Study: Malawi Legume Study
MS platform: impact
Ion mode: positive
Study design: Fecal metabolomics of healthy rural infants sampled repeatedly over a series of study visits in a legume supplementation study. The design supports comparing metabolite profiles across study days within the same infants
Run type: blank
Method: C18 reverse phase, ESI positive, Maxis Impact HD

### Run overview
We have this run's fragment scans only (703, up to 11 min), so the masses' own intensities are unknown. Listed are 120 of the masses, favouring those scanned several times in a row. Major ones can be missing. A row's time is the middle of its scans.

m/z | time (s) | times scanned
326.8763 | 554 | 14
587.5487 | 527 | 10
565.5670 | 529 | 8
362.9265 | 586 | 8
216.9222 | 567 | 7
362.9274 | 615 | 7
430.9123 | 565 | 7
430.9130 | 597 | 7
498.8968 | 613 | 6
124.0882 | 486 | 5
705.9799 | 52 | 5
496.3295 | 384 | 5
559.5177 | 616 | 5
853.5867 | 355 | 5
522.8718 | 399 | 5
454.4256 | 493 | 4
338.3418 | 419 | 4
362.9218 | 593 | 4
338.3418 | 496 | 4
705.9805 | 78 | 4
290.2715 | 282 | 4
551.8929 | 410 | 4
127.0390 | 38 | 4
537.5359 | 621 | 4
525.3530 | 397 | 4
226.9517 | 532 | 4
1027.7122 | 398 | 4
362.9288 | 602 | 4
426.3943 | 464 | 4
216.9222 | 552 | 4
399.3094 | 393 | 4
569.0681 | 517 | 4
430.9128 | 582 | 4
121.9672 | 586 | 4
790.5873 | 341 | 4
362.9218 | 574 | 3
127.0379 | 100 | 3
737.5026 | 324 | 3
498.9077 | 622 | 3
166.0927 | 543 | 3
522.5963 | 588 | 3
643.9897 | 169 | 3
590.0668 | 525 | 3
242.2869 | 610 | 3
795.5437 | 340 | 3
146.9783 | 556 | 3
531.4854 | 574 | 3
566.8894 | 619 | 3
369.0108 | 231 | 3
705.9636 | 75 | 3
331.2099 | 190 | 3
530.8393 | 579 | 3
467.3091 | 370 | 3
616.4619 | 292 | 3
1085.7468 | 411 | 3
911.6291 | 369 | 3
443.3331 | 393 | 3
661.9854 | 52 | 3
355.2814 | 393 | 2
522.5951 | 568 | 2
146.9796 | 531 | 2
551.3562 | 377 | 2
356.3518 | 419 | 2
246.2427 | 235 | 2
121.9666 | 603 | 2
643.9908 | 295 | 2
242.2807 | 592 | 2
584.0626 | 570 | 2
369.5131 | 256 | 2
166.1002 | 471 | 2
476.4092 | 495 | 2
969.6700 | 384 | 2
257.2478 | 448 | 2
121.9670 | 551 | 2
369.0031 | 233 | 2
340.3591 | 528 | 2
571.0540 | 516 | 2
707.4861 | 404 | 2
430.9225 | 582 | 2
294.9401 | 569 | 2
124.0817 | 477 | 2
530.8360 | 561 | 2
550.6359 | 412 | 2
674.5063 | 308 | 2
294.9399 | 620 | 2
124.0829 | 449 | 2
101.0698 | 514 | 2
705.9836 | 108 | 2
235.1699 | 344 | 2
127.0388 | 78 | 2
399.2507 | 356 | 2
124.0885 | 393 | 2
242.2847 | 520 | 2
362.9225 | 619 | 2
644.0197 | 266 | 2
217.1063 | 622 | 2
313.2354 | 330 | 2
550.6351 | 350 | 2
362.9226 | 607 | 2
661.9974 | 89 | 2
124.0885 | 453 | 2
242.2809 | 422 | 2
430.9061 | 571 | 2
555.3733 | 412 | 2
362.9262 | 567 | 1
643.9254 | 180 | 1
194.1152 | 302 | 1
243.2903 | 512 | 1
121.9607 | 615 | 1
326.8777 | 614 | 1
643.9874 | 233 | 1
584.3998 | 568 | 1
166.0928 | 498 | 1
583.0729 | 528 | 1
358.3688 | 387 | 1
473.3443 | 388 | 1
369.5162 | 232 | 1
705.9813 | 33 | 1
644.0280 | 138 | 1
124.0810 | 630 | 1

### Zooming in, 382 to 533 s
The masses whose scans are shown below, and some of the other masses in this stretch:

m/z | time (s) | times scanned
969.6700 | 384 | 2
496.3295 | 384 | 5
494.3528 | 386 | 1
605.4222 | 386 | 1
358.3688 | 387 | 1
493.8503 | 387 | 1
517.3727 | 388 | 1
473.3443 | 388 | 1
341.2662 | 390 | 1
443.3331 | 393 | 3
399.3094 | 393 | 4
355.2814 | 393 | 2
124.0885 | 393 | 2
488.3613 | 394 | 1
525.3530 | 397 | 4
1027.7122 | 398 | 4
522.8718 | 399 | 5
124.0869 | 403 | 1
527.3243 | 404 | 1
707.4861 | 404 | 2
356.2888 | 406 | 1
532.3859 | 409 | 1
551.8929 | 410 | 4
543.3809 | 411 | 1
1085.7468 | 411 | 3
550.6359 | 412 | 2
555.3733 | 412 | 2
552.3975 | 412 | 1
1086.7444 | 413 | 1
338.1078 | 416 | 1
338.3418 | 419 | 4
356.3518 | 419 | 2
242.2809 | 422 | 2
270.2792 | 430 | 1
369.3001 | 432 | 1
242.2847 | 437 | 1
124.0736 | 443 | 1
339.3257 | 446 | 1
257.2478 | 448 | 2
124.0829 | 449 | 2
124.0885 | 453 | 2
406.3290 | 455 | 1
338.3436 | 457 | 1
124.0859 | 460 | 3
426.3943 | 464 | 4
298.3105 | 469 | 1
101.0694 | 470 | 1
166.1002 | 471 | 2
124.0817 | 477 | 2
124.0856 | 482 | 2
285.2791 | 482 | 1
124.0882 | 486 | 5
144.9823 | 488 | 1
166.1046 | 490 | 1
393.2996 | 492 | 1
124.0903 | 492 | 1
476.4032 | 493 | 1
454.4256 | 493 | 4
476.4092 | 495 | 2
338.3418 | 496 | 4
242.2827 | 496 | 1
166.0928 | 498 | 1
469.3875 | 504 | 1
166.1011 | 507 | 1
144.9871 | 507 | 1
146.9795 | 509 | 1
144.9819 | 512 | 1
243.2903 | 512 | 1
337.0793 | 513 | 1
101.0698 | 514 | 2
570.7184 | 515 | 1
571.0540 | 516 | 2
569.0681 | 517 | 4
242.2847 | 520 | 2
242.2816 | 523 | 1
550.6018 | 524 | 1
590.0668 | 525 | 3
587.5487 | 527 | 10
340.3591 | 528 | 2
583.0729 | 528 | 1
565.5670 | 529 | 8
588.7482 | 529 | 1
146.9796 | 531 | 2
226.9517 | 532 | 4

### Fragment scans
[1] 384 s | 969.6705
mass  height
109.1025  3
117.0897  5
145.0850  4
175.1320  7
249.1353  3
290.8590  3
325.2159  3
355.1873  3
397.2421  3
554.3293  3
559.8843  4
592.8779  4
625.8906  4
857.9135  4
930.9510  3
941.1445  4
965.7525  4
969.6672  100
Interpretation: Ion formula C48H98NaO17+; adduct and structure open. Another ion of the same compound would help confirm this.

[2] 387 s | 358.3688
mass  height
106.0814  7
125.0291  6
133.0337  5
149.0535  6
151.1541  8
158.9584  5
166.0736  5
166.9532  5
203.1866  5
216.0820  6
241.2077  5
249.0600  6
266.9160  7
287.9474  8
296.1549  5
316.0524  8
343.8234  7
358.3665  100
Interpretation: Best ion formula, uncertain: C22H48NO2+.

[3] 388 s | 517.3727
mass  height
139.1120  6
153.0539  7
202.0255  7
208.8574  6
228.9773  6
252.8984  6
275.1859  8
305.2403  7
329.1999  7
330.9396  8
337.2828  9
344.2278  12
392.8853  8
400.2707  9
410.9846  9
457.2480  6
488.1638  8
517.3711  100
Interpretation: Ion formula C26H54NaO8+; adduct and structure open. Another ion of the same compound would help confirm this.

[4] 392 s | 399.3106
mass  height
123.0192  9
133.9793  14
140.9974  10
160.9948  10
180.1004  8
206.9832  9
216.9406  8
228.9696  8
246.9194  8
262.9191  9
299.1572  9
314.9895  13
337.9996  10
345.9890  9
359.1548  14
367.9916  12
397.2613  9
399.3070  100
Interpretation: Best ion formula, uncertain: C21H44NaO5+. Another ion of the same compound would help confirm this.

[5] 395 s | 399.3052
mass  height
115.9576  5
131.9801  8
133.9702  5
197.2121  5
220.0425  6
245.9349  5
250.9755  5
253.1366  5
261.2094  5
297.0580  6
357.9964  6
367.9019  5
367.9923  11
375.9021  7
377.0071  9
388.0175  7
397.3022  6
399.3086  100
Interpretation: Best ion formula, uncertain: C21H44NaO5+. Another ion of the same compound would help confirm this.

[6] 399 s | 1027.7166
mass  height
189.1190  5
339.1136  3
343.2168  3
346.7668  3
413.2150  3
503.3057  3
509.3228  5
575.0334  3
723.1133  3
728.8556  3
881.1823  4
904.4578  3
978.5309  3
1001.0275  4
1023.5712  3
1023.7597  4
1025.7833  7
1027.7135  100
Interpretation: Best ion formula, uncertain: C51H104NaO18+. Another ion of the same compound would help confirm this.

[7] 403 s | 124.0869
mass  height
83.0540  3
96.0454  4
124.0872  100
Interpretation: Best ion formula, uncertain: C6H10N3+. A better scan would help confirm this.

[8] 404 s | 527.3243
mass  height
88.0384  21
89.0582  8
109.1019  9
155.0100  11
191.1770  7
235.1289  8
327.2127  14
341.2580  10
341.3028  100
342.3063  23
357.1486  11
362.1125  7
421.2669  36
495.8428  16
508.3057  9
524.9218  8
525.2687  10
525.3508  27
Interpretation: Low-mass fragments fit 109.1019 C8H13+, 88.0384 C3H6NO2+.

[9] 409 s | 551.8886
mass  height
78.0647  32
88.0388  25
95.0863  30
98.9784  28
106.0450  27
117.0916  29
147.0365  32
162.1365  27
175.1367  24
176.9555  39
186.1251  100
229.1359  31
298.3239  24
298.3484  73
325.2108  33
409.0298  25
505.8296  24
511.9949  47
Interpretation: Low-mass fragments fit 95.0863 C7H11+, 88.0388 C3H6NO2+.

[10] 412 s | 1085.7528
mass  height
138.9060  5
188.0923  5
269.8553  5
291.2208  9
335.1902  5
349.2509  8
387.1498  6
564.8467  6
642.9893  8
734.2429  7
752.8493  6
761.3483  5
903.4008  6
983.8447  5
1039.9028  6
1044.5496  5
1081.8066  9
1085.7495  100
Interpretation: Ion formula C54H110NaO19+; adduct and structure open. Another ion of the same compound would help confirm this.

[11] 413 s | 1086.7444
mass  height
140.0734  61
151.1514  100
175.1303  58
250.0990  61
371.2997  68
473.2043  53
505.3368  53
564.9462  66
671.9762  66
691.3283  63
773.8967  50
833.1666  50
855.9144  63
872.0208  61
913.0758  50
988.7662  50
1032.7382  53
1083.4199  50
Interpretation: Best ion formula, uncertain: C52H111N3NaO14P2+. Another ion of the same compound would help confirm this.

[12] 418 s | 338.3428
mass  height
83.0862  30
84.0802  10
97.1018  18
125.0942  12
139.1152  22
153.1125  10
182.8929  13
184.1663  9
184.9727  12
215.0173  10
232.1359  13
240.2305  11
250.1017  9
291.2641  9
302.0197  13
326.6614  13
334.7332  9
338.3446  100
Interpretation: C22H44NO+; most likely C22H43NO as [M+H]+. No structure assigned.

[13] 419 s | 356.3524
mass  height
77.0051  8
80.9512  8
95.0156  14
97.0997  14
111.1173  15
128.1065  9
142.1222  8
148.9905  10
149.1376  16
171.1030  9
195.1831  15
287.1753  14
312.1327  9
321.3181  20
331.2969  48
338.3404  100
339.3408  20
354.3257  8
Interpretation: Ion formula C22H46NO2+; adduct and structure open.

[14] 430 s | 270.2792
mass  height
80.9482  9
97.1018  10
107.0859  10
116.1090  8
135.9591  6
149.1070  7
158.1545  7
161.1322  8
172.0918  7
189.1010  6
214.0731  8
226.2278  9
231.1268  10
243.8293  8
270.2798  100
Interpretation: Best ion formula, uncertain: C17H36NO+.

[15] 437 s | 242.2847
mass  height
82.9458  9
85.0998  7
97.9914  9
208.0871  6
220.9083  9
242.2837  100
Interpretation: Best ion formula, uncertain: C16H36N+.

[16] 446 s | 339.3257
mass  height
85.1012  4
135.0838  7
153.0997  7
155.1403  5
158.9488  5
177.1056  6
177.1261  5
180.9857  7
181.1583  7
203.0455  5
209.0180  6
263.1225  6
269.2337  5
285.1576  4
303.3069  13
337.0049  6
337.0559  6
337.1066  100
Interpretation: Best ion formula, uncertain: C22H43O2+. A better scan would help confirm this. Some main peaks are unassigned, so the spectrum may be mixed.

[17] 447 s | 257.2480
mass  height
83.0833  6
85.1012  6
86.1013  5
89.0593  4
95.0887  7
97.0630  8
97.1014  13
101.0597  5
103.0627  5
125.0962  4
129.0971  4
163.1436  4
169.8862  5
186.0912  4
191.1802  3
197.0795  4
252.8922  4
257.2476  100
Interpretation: Ion formula C16H33O2+; adduct and structure open.

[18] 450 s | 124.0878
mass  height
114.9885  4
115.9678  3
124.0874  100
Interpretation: Best ion formula, uncertain: C6H10N3+. A better scan would help confirm this.

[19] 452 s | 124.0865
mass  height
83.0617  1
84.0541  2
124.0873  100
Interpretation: Ion formula C6H10N3+; adduct and structure open. A better scan would help confirm this.

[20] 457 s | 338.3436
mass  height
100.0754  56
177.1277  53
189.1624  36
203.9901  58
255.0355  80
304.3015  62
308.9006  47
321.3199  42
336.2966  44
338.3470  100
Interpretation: Ion formula C22H44NO+; adduct and structure open. A better scan would help confirm this.

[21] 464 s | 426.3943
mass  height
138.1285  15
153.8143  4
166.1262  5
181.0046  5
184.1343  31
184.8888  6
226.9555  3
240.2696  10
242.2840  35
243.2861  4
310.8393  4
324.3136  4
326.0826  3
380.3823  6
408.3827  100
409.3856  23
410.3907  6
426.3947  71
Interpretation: Ion formula C26H52NO3+; adduct and structure open. A better scan would help confirm this. Estimated probability 0.95.
Peaks: 138.1285 C9H16N+; 184.1343 C10H18NO2+; 240.2696 C16H34N+; 242.2840 C16H36N+; 408.3827 C26H50NO2+ (loss of H2O); 426.3947 C26H52NO3+ (precursor)

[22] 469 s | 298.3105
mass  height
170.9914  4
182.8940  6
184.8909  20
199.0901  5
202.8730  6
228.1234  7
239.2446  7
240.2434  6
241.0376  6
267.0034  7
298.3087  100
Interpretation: Ion formula C19H40NO+; adduct and structure open.

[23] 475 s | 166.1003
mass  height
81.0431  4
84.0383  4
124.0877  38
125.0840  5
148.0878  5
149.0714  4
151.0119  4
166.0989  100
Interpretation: C8H12N3O+; most likely C8H11N3O as [M+H]+. No structure assigned. Estimated probability 0.81.
Peaks: 124.0877 C6H10N3+ (loss of C2H2O); 148.0878 C8H10N3+ (loss of H2O); 149.0714 C8H9N2O+ (loss of NH3); 166.0989 C8H12N3O+ (precursor)
Candidates for C8H11N3O [M+H]+, with the chance of each: CC(=O)Nc1ccc(C)c(N)n1 (in silico), p=8%; N-(2,4-diaminophenyl)acetamide, CC(=O)Nc1ccc(N)cc1N, p=8%; CC(=O)Nc1nc(N)ccc1C (in silico), p=4%; CC(=O)Nc1cc(C)cc(N)n1 (in silico), p=4%; something else, p=76%

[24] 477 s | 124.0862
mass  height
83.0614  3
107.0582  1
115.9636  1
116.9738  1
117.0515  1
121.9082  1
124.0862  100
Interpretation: Ion formula C6H10N3+; adduct and structure open. A better scan would help confirm this.

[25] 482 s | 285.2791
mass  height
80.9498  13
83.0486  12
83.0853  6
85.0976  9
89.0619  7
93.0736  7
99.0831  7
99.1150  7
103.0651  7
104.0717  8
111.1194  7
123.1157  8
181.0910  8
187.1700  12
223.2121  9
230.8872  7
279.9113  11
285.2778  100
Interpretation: Best ion formula, uncertain: C18H37O2+.

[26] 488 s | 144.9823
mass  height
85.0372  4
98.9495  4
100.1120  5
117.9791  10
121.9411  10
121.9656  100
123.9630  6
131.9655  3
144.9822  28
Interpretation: Reads as inorganic or metal-containing ion. Estimated probability 0.80.

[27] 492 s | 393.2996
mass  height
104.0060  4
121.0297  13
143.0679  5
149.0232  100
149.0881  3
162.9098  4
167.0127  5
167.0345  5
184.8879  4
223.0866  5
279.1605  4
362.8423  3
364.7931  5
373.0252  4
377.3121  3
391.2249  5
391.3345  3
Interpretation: Best ion formula, uncertain: C24H41O4+. Estimated probability 0.55.
Peaks: 121.0297 C7H5O2+; 149.0232 C8H5O3+; 167.0345 C8H7O4+; 279.1605 C16H23O4+

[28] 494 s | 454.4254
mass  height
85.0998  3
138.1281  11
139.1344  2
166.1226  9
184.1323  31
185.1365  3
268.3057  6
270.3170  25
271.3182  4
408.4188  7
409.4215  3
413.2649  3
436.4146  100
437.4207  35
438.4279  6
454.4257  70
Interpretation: [M+H]+ of C28H55NO3; a weak lead is 10-(octadecylamino)-10-oxodecanoic acid, CCCCCCCCCCCCCCCCCCNC(=O)CCCCCCCCC(=O)O or something close to it. Estimated probability 0.67. Class: Fatty Acyls.
Peaks: 138.1281 C9H16N+; 166.1226 C10H16NO+; 184.1323 C10H18NO2+; 270.3170 C18H40N+; 408.4188 C27H54NO+ (loss of CH2O2); 436.4146 C28H54NO2+ (loss of H2O); 454.4257 C28H56NO3+ (precursor)

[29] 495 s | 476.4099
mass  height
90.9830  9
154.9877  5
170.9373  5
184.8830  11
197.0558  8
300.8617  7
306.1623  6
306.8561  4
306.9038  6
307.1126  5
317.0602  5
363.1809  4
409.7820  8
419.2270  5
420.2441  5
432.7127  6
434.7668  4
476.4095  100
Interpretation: Appears at about the same time as scan 28, and together they fit one molecule, C28H55NO3, as [M+H]+ there and [M+Na]+ here. That would make the ion C28H55NNaO3+.

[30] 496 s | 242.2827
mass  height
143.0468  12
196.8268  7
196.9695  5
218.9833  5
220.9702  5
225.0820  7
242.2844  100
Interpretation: Best ion formula, uncertain: C16H36N+. A better scan would help confirm this.

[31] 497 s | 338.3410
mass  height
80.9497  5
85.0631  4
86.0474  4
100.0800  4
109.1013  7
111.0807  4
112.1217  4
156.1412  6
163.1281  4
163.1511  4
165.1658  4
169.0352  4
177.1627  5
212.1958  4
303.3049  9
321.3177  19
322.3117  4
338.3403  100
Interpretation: Best ion formula, uncertain: C22H44NO+.

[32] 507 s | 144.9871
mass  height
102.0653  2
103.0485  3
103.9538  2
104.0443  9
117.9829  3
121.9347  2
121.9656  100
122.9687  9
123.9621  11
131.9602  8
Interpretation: Reads as inorganic or metal-containing ion. Estimated probability 0.80.

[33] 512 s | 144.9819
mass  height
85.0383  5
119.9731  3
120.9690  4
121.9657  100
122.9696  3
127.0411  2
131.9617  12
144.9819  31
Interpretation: Reads as inorganic or metal-containing ion. Estimated probability 0.80.

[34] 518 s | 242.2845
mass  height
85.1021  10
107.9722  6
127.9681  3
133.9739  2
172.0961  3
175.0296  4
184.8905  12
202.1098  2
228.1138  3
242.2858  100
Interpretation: Ion formula C16H36N+; adduct and structure open.

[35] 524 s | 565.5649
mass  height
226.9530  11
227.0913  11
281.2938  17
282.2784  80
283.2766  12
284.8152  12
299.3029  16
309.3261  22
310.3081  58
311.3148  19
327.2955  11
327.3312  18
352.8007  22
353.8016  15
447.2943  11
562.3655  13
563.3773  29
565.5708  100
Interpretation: Best ion formula, uncertain: C36H73N2O2+.

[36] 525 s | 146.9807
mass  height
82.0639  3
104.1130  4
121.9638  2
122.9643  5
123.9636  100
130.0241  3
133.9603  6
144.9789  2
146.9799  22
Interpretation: Reads as inorganic or metal-containing ion. Estimated probability 0.80.

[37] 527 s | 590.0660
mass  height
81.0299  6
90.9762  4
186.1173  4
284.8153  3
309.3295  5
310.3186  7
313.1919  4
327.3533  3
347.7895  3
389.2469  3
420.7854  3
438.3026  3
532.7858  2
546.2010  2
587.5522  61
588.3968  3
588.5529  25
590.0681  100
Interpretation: Reads as inorganic or metal-containing ion. A better scan would help confirm this. Estimated probability 0.78.

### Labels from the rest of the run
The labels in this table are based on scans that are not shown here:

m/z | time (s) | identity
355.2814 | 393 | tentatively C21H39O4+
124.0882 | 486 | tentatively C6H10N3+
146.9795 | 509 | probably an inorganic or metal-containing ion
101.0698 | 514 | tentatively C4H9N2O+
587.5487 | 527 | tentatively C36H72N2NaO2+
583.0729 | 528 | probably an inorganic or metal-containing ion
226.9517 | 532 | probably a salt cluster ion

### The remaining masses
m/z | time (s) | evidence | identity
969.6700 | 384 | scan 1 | probably C48H98NaO17+
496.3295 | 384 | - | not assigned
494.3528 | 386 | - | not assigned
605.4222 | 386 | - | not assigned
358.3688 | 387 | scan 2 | tentatively C22H48NO2+
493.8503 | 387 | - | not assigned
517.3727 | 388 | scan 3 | probably C26H54NaO8+
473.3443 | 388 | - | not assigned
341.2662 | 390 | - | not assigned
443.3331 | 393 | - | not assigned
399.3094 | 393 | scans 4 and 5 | tentatively C21H44NaO5+
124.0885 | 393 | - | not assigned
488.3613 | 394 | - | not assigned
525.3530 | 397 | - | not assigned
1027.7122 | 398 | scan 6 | tentatively C51H104NaO18+
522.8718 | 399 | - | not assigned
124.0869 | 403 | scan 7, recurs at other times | tentatively C6H10N3+ (perhaps background, or a peak's tail)
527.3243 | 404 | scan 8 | not assigned
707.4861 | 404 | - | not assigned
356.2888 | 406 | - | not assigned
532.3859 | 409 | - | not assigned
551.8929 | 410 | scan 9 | not assigned
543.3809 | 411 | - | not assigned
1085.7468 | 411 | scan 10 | probably C54H110NaO19+
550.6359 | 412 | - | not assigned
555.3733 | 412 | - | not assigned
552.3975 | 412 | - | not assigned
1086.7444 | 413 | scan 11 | tentatively C52H111N3NaO14P2+
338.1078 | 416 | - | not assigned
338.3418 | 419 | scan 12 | probably C22H43NO [M+H]+
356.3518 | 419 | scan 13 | probably C22H46NO2+
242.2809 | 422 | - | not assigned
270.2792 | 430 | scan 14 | tentatively C17H36NO+
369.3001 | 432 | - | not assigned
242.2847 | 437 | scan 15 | tentatively C16H36N+
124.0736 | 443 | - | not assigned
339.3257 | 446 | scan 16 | tentatively C22H43O2+ (the spectrum may be mixed)
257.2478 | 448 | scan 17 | probably C16H33O2+
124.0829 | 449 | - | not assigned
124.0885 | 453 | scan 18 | tentatively C6H10N3+
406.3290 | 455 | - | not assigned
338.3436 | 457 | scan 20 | probably C22H44NO+
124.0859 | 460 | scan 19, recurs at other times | probably C6H10N3+ (perhaps background, or a peak's tail)
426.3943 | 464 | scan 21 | probably C26H52NO3+
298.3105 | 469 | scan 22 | probably C19H40NO+
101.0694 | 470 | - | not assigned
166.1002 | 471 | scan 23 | probably C8H11N3O [M+H]+
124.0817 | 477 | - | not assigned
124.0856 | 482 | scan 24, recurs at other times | probably C6H10N3+ (perhaps background, or a peak's tail)
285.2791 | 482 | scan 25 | tentatively C18H37O2+
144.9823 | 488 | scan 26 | probably an inorganic or metal-containing ion
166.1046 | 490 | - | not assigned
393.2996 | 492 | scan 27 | tentatively C24H41O4+
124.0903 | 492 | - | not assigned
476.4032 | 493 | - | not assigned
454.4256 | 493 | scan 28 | tentatively 10-(octadecylamino)-10-oxodecanoic acid or an isomer, C28H55NO3 [M+H]+, usually a lab contaminant
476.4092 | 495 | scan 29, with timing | probably [M+Na]+ of the molecule that gives 454.4256 (tentatively 10-(octadecylamino)-10-oxodecanoic acid or an isomer), usually a lab contaminant
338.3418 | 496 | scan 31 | tentatively C22H44NO+
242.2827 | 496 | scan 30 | tentatively C16H36N+
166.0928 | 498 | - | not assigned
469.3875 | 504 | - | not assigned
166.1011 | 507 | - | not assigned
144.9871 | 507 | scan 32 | probably an inorganic or metal-containing ion
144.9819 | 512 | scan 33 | probably an inorganic or metal-containing ion
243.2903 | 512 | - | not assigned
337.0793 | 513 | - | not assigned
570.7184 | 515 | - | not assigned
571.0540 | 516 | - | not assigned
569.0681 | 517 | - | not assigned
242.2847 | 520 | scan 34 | probably C16H36N+
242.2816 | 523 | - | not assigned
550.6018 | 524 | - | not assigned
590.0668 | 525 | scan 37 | probably an inorganic or metal-containing ion
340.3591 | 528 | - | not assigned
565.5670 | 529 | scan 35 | tentatively C36H73N2O2+
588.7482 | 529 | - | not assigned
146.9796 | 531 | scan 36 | probably an inorganic or metal-containing ion

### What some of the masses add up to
- At 493 s, 2 masses probably come from one molecule, tentatively 10-(octadecylamino)-10-oxodecanoic acid or an isomer (C28H55NO3), usually a lab contaminant: 454.4256 [M+H]+ and 476.4092 [M+Na]+.